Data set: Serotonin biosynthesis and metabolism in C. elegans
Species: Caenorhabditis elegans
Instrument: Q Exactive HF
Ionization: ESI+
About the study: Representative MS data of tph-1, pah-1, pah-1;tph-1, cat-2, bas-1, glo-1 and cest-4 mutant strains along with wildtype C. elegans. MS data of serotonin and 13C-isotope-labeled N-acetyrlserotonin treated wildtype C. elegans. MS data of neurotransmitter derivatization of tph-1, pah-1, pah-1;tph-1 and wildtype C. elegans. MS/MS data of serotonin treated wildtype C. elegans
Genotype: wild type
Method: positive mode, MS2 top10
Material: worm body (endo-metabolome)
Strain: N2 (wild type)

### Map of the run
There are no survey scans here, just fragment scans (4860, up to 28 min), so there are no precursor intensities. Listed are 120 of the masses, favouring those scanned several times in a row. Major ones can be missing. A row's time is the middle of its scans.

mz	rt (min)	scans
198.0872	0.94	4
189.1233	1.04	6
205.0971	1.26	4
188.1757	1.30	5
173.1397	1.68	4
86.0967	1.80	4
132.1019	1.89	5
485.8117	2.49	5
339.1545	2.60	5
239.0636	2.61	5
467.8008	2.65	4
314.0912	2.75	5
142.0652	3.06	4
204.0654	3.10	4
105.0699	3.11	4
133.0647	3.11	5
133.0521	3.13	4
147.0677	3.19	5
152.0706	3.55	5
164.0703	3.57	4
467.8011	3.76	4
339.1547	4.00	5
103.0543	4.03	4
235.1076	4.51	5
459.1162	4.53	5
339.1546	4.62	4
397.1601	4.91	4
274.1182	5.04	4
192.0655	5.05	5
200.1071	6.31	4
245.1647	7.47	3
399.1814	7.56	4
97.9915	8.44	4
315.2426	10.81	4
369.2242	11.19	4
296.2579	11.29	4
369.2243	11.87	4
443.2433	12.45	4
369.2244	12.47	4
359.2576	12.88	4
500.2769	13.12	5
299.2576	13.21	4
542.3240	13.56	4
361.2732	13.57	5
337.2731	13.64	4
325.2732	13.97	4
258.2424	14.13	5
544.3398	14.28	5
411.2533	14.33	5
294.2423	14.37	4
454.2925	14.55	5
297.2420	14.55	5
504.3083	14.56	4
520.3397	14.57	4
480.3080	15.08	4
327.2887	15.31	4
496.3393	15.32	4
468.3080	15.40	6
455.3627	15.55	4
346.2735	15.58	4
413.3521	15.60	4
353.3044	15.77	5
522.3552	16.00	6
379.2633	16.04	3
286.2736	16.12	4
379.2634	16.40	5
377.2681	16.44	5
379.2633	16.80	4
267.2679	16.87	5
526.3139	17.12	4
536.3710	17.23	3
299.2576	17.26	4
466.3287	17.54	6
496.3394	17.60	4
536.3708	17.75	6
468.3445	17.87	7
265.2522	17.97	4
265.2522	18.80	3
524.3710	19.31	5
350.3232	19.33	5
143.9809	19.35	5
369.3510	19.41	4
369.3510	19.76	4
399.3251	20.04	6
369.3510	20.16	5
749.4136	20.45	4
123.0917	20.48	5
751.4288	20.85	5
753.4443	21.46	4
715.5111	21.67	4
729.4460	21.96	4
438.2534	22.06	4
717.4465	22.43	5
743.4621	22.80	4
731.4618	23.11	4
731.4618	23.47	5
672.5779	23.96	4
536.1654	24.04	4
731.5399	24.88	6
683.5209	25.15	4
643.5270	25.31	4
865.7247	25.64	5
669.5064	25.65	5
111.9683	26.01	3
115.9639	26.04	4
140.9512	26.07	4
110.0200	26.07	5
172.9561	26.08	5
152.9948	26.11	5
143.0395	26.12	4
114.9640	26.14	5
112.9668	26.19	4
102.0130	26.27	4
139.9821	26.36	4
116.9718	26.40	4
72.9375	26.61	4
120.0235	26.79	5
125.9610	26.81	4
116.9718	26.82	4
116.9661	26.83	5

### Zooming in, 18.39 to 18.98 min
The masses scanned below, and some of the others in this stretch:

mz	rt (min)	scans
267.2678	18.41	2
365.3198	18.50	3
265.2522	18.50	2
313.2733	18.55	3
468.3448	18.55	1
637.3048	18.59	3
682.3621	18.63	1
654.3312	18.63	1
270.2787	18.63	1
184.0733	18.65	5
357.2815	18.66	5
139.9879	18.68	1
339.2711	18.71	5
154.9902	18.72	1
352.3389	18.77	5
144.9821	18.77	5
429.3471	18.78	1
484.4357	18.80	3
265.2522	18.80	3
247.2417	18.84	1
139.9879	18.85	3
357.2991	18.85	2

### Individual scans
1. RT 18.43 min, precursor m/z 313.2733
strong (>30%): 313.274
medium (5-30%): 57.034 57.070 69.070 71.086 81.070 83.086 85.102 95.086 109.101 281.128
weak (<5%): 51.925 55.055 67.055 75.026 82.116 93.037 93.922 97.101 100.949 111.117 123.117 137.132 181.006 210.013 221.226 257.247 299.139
The ion is C19H37O3+. Class: Glycerolipids.
Peak formulas, by exact mass: 55.055: C4H7+; 57.034: C3H5O+; 57.070: C4H9+; 67.055: C5H7+; 69.070: C5H9+; 71.086: C5H11+; 81.070: C6H9+; 83.086: C6H11+; 85.102: C6H13+; 95.086: C7H11+; 97.101: C7H13+; 109.101: C8H13+; 111.117: C8H15+; 123.117: C9H15+; 137.132: C10H17+; 221.226: C16H29+ (loss of C3H8O3); 257.247: C16H33O2+ (loss of C3H4O); 313.274: C19H37O3+ (precursor)

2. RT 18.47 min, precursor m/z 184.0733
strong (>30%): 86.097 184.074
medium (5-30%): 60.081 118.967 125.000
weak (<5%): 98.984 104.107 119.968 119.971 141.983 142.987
The ion is C5H15NO4P+.
Peak formulas, by exact mass: 60.081: C3H10N+; 86.097: C5H12N+ (loss of H3PO4); 125.000: C2H6O4P+ (loss of C3H9N); 184.074: C5H15NO4P+ (precursor)

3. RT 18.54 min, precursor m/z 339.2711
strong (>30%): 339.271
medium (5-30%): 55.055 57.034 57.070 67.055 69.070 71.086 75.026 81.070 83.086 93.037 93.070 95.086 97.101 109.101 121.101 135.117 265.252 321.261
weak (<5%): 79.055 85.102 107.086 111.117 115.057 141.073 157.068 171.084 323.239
Precursor ion composition C21H39OS+; no structure assigned.
Peak formulas, by exact mass: 55.055: C4H7+; 57.034: C3H5O+; 57.070: C4H9+; 67.055: C5H7+; 69.070: C5H9+; 71.086: C5H11+; 75.026: C3H7S+; 79.055: C6H7+; 81.070: C6H9+; 83.086: C6H11+; 85.102: C6H13+; 93.037: C3H9OS+; 93.070: C7H9+; 95.086: C7H11+; 97.101: C7H13+; 107.086: C8H11+; 109.101: C8H13+; 111.117: C8H15+; 115.057: C6H11S+; 121.101: C9H13+; 135.117: C10H15+; 141.073: C8H13S+; 157.068: C8H13OS+; 171.084: C9H15OS+; 265.252: C18H33O+ (loss of C3H6S); 321.261: C21H37S+ (loss of H2O); 339.271: C21H39OS+ (precursor)

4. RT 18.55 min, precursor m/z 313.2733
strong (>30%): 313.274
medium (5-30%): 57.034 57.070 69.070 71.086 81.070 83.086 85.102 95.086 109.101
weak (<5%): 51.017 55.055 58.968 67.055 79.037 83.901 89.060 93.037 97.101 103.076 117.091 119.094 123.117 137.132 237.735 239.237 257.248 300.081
The ion is C19H37O3+. Class: Glycerolipids.
Peak formulas, by exact mass: 55.055: C4H7+; 57.034: C3H5O+; 57.070: C4H9+; 67.055: C5H7+; 69.070: C5H9+; 71.086: C5H11+; 81.070: C6H9+; 83.086: C6H11+; 85.102: C6H13+; 95.086: C7H11+; 97.101: C7H13+; 103.076: C5H11O2+; 109.101: C8H13+; 123.117: C9H15+; 137.132: C10H17+; 239.237: C16H31O+ (loss of C3H6O2); 257.248: C16H33O2+ (loss of C3H4O); 313.274: C19H37O3+ (precursor)

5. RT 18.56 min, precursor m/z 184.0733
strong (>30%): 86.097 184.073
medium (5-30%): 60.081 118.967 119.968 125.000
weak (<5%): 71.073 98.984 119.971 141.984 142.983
The ion is C5H15NO4P+. Class: Organonitrogen compounds. Possibly formed in the source.
Peak formulas, by exact mass: 60.081: C3H10N+; 86.097: C5H12N+ (loss of H3PO4); 125.000: C2H6O4P+ (loss of C3H9N); 184.073: C5H15NO4P+ (precursor)

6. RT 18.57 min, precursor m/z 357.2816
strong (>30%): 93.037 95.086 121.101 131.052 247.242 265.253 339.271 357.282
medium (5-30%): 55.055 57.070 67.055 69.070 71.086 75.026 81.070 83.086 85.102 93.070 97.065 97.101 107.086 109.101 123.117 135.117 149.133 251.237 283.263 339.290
Mass differences fit H2O to 339.271. Formula candidates: C21H41O2S+ 0.73. The first would be C21H40O2S as [M+H]+. Assuming C21H41O2S+: fragment formulas: 339.271 C21H39OS+, 283.263 C18H35O2+, 265.253 C18H33O+, 251.237 C17H31O+, 247.242 C18H31+, 149.133 C11H17+, 135.117 C10H15+, 131.052 C6H11OS+, 123.117 C9H15+, 121.101 C9H13+, 109.101 C8H13+, 107.086 C8H11+, 97.101 C7H13+, 97.065 C6H9O+, 95.086 C7H11+, 93.070 C7H9+, 93.037 C3H9OS+, 85.102 C6H13+, 83.086 C6H11+, 81.070 C6H9+, 75.026 C3H7S+, 71.086 C5H11+, 69.070 C5H9+, 67.055 C5H7+, 57.070 C4H9+, 55.055 C4H7+. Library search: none.

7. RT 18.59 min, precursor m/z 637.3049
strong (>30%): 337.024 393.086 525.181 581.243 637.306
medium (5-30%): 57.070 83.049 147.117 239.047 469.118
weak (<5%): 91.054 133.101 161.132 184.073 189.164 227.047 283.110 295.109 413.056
[M+H]+ of C33H50O8P2; best candidate, uncertain: CC(C)(C)c1ccc(OP2(=O)OCC3(CO2)COP(=O)(Oc2ccc(C(C)(C)C)cc2C(C)(C)C)OC3)c(C(C)(C)C)c1. Class: Organic phosphoric acids and derivatives.
Peak formulas, by exact mass: 57.070: C4H9+; 83.049: C5H7O+; 147.117: C11H15+; 239.047: C11H12O4P+; 295.109: C15H20O4P+; 337.024: C11H15O8P2+; 393.086: C15H23O8P2+; 469.118: C21H27O8P2+; 525.181: C25H35O8P2+; 581.243: C29H43O8P2+ (loss of C4H8); 637.306: C33H51O8P2+ (precursor)
Possible structures for C33H50O8P2 [M+H]+ (probability): CC(C)(C)c1ccc(OP2(=O)OCC3(CO2)COP(=O)(Oc2ccc(C(C)(C)C)cc2C(C)(C)C)OC3)c(C(C)(C)C)c1 0.65; none of these 0.35

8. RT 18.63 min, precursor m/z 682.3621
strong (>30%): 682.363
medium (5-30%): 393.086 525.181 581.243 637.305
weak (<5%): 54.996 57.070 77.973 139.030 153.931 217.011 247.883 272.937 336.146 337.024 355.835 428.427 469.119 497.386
Mass differences fit C2H7N to 637.305. Low-mass fragments fit 57.070 C4H9+. Formula: undetermined. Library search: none.

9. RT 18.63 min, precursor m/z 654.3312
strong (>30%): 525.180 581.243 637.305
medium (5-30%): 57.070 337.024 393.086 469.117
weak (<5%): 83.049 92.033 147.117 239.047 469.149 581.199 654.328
Elutes with scan 7, and together they fit one molecule, C33H50O8P2, as [M+H]+ there and [M+NH4]+ here. [M+NH4]+ of C33H50O8P2; best candidate, uncertain: CC(C)(C)c1ccc(OP2(=O)OCC3(CO2)COP(=O)(Oc2ccc(C(C)(C)C)cc2C(C)(C)C)OC3)c(C(C)(C)C)c1. Class: Organic phosphoric acids and derivatives.
Peak formulas, by exact mass: 57.070: C4H9+; 337.024: C11H15O8P2+; 393.086: C15H23O8P2+; 469.117: C21H27O8P2+; 525.180: C25H35O8P2+; 581.243: C29H43O8P2+ (loss of C4H11N); 637.305: C33H51O8P2+ (loss of NH3); 654.328: C33H54NO8P2+ (precursor)
Possible structures for C33H50O8P2 [M+NH4]+ (probability): CC(C)(C)c1ccc(OP2(=O)OCC3(CO2)COP(=O)(Oc2ccc(C(C)(C)C)cc2C(C)(C)C)OC3)c(C(C)(C)C)c1 0.65; none of these 0.35

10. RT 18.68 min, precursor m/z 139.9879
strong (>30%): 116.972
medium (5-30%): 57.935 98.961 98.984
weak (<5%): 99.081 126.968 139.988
Likely inorganic or metal-containing ion.

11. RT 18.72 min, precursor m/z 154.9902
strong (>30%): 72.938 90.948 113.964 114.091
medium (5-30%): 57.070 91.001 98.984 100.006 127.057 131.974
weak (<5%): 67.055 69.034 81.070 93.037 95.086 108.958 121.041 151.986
Reads as iron adduct ion (FeC4H7N2O+).

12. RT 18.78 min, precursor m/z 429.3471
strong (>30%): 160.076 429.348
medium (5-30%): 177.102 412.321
The ion is C27H45N2O2+.
Peak formulas, by exact mass: 160.076: C10H10NO+; 177.102: C10H13N2O+; 412.321: C27H42NO2+ (loss of NH3); 429.348: C27H45N2O2+ (precursor)

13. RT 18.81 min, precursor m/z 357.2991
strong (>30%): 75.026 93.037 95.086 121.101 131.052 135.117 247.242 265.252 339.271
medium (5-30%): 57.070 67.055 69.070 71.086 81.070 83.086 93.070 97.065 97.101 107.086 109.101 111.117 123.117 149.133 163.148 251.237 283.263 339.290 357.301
The ion is C21H41O4+. Class: Glycerolipids.
Peak formulas, by exact mass: 57.070: C4H9+; 67.055: C5H7+; 69.070: C5H9+; 71.086: C5H11+; 81.070: C6H9+; 83.086: C6H11+; 93.070: C7H9+; 95.086: C7H11+; 97.065: C6H9O+; 97.101: C7H13+; 107.086: C8H11+; 109.101: C8H13+; 111.117: C8H15+; 121.101: C9H13+; 123.117: C9H15+; 135.117: C10H15+; 149.133: C11H17+; 163.148: C12H19+; 247.242: C18H31+; 251.237: C17H31O+; 265.252: C18H33O+ (loss of C3H8O3); 283.263: C18H35O2+ (loss of C3H6O2); 339.290: C21H39O3+ (loss of H2O); 357.301: C21H41O4+ (precursor)

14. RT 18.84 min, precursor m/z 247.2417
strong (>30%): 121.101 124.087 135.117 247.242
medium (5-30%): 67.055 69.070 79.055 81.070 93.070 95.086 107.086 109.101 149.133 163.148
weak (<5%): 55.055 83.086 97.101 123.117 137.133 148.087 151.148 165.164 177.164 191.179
The ion is C18H31+. Possibly formed in the source.
Peak formulas, by exact mass: 67.055: C5H7+; 69.070: C5H9+; 79.055: C6H7+; 81.070: C6H9+; 83.086: C6H11+; 93.070: C7H9+; 95.086: C7H11+; 107.086: C8H11+; 109.101: C8H13+; 121.101: C9H13+; 123.117: C9H15+; 135.117: C10H15+; 149.133: C11H17+ (loss of C7H14); 163.148: C12H19+ (loss of C6H12); 165.164: C12H21+ (loss of C6H10); 177.164: C13H21+ (loss of C5H10); 191.179: C14H23+ (loss of C4H8); 247.242: C18H31+ (precursor)

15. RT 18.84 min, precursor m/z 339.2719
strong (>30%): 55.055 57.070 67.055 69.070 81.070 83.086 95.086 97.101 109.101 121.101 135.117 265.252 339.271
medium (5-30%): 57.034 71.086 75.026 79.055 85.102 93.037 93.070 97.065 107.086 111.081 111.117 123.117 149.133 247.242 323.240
Formula candidates: C21H39OS+ 0.86. Assuming C21H39OS+: fragment formulas: 323.240 C20H35OS+, 265.252 C18H33O+, 247.242 C18H31+, 149.133 C11H17+, 135.117 C10H15+, 123.117 C9H15+, 121.101 C9H13+, 111.117 C8H15+, 111.081 C7H11O+, 109.101 C8H13+, 107.086 C8H11+, 97.101 C7H13+, 97.065 C6H9O+, 95.086 C7H11+, 93.070 C7H9+, 93.037 C3H9OS+, 85.102 C6H13+, 83.086 C6H11+, 81.070 C6H9+, 79.055 C6H7+, 75.026 C3H7S+, 71.086 C5H11+, 69.070 C5H9+, 67.055 C5H7+, 57.070 C4H9+, 57.034 C3H5O+, 55.055 C4H7+. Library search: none.

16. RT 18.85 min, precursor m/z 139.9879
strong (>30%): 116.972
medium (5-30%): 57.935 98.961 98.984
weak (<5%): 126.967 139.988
Likely inorganic or metal-containing ion.

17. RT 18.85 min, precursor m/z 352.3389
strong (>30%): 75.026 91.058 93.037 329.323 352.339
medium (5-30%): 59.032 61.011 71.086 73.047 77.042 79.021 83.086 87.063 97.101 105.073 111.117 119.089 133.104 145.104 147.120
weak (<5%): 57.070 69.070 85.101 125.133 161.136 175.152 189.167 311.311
Low-mass fragments fit 111.117 C8H15+, 97.101 C7H13+, 83.086 C6H11+, 71.086 C5H11+. Formula: undetermined. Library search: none.

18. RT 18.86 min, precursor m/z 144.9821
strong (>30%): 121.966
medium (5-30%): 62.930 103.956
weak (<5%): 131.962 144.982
Likely inorganic or metal-containing ion.

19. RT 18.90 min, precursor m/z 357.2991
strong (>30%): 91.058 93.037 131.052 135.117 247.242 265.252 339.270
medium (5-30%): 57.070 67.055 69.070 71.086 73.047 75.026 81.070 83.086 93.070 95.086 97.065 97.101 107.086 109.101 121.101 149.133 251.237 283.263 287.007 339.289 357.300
The ion is C21H41O4+.
Peak formulas, by exact mass: 57.070: C4H9+; 67.055: C5H7+; 69.070: C5H9+; 71.086: C5H11+; 81.070: C6H9+; 83.086: C6H11+; 93.070: C7H9+; 95.086: C7H11+; 97.065: C6H9O+; 97.101: C7H13+; 107.086: C8H11+; 109.101: C8H13+; 121.101: C9H13+; 135.117: C10H15+; 149.133: C11H17+; 247.242: C18H31+; 251.237: C17H31O+; 265.252: C18H33O+ (loss of C3H8O3); 283.263: C18H35O2+ (loss of C3H6O2); 339.289: C21H39O3+ (loss of H2O); 357.300: C21H41O4+ (precursor)

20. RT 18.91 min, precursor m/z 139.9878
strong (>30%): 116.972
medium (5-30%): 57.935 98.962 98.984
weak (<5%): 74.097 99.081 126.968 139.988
Likely inorganic or metal-containing ion.

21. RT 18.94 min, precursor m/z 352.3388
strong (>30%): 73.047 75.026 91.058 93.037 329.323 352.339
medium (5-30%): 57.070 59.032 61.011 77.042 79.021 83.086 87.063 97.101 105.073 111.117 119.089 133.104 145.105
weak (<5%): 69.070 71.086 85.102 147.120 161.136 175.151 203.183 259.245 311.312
Low-mass fragments fit 111.117 C8H15+, 97.101 C7H13+, 83.086 C6H11+, 57.070 C4H9+. Formula: undetermined. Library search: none.

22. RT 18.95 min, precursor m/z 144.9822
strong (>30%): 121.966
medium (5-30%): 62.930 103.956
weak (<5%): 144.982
Likely inorganic or metal-containing ion.

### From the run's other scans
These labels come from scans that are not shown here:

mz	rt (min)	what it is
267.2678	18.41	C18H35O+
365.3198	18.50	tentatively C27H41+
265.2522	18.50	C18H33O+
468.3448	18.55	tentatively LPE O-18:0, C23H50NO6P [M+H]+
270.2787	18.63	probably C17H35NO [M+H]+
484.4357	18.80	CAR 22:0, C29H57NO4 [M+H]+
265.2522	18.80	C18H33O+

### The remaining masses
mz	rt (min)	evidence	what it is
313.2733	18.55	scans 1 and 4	C19H37O3+
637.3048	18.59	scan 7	tentatively CC(C)(C)c1ccc(OP2(=O)OCC3(CO2)COP(=O)(Oc2ccc(C(C)(C)C)cc2C(C)(C)C)OC3)c(C(C)(C)C)c1, C33H50O8P2 [M+H]+, usually a lab contaminant
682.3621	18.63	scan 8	unlabelled
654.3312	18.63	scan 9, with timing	probably [M+NH4]+ of the molecule that gives 637.3048 (C33H50O8P2), usually a lab contaminant
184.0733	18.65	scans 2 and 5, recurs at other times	C5H15NO4P+ (perhaps background, or a peak's tail)
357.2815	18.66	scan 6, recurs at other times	unlabelled (perhaps background, or a peak's tail)
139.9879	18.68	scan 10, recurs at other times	probably an inorganic or metal-containing ion (perhaps background, or a peak's tail)
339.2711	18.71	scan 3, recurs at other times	C21H39OS+ (perhaps background, or a peak's tail)
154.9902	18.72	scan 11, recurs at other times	probably an iron adduct ion (perhaps background, or a peak's tail)
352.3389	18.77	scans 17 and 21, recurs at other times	unlabelled (perhaps background, or a peak's tail)
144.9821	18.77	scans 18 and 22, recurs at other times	probably an inorganic or metal-containing ion (perhaps background, or a peak's tail)
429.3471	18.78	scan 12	C27H45N2O2+
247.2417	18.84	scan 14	C18H31+
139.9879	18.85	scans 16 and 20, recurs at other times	probably an inorganic or metal-containing ion (perhaps background, or a peak's tail)
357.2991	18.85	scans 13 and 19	C21H41O4+

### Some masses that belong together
- At 18.59 min, 2 masses probably come from one molecule, tentatively CC(C)(C)c1ccc(OP2(=O)OCC3(CO2)COP(=O)(Oc2ccc(C(C)(C)C)cc2C(C)(C)C)OC3)c(C(C)(C)C)c1 (C33H50O8P2), usually a lab contaminant: 637.3048 [M+H]+ and 654.3312 [M+NH4]+.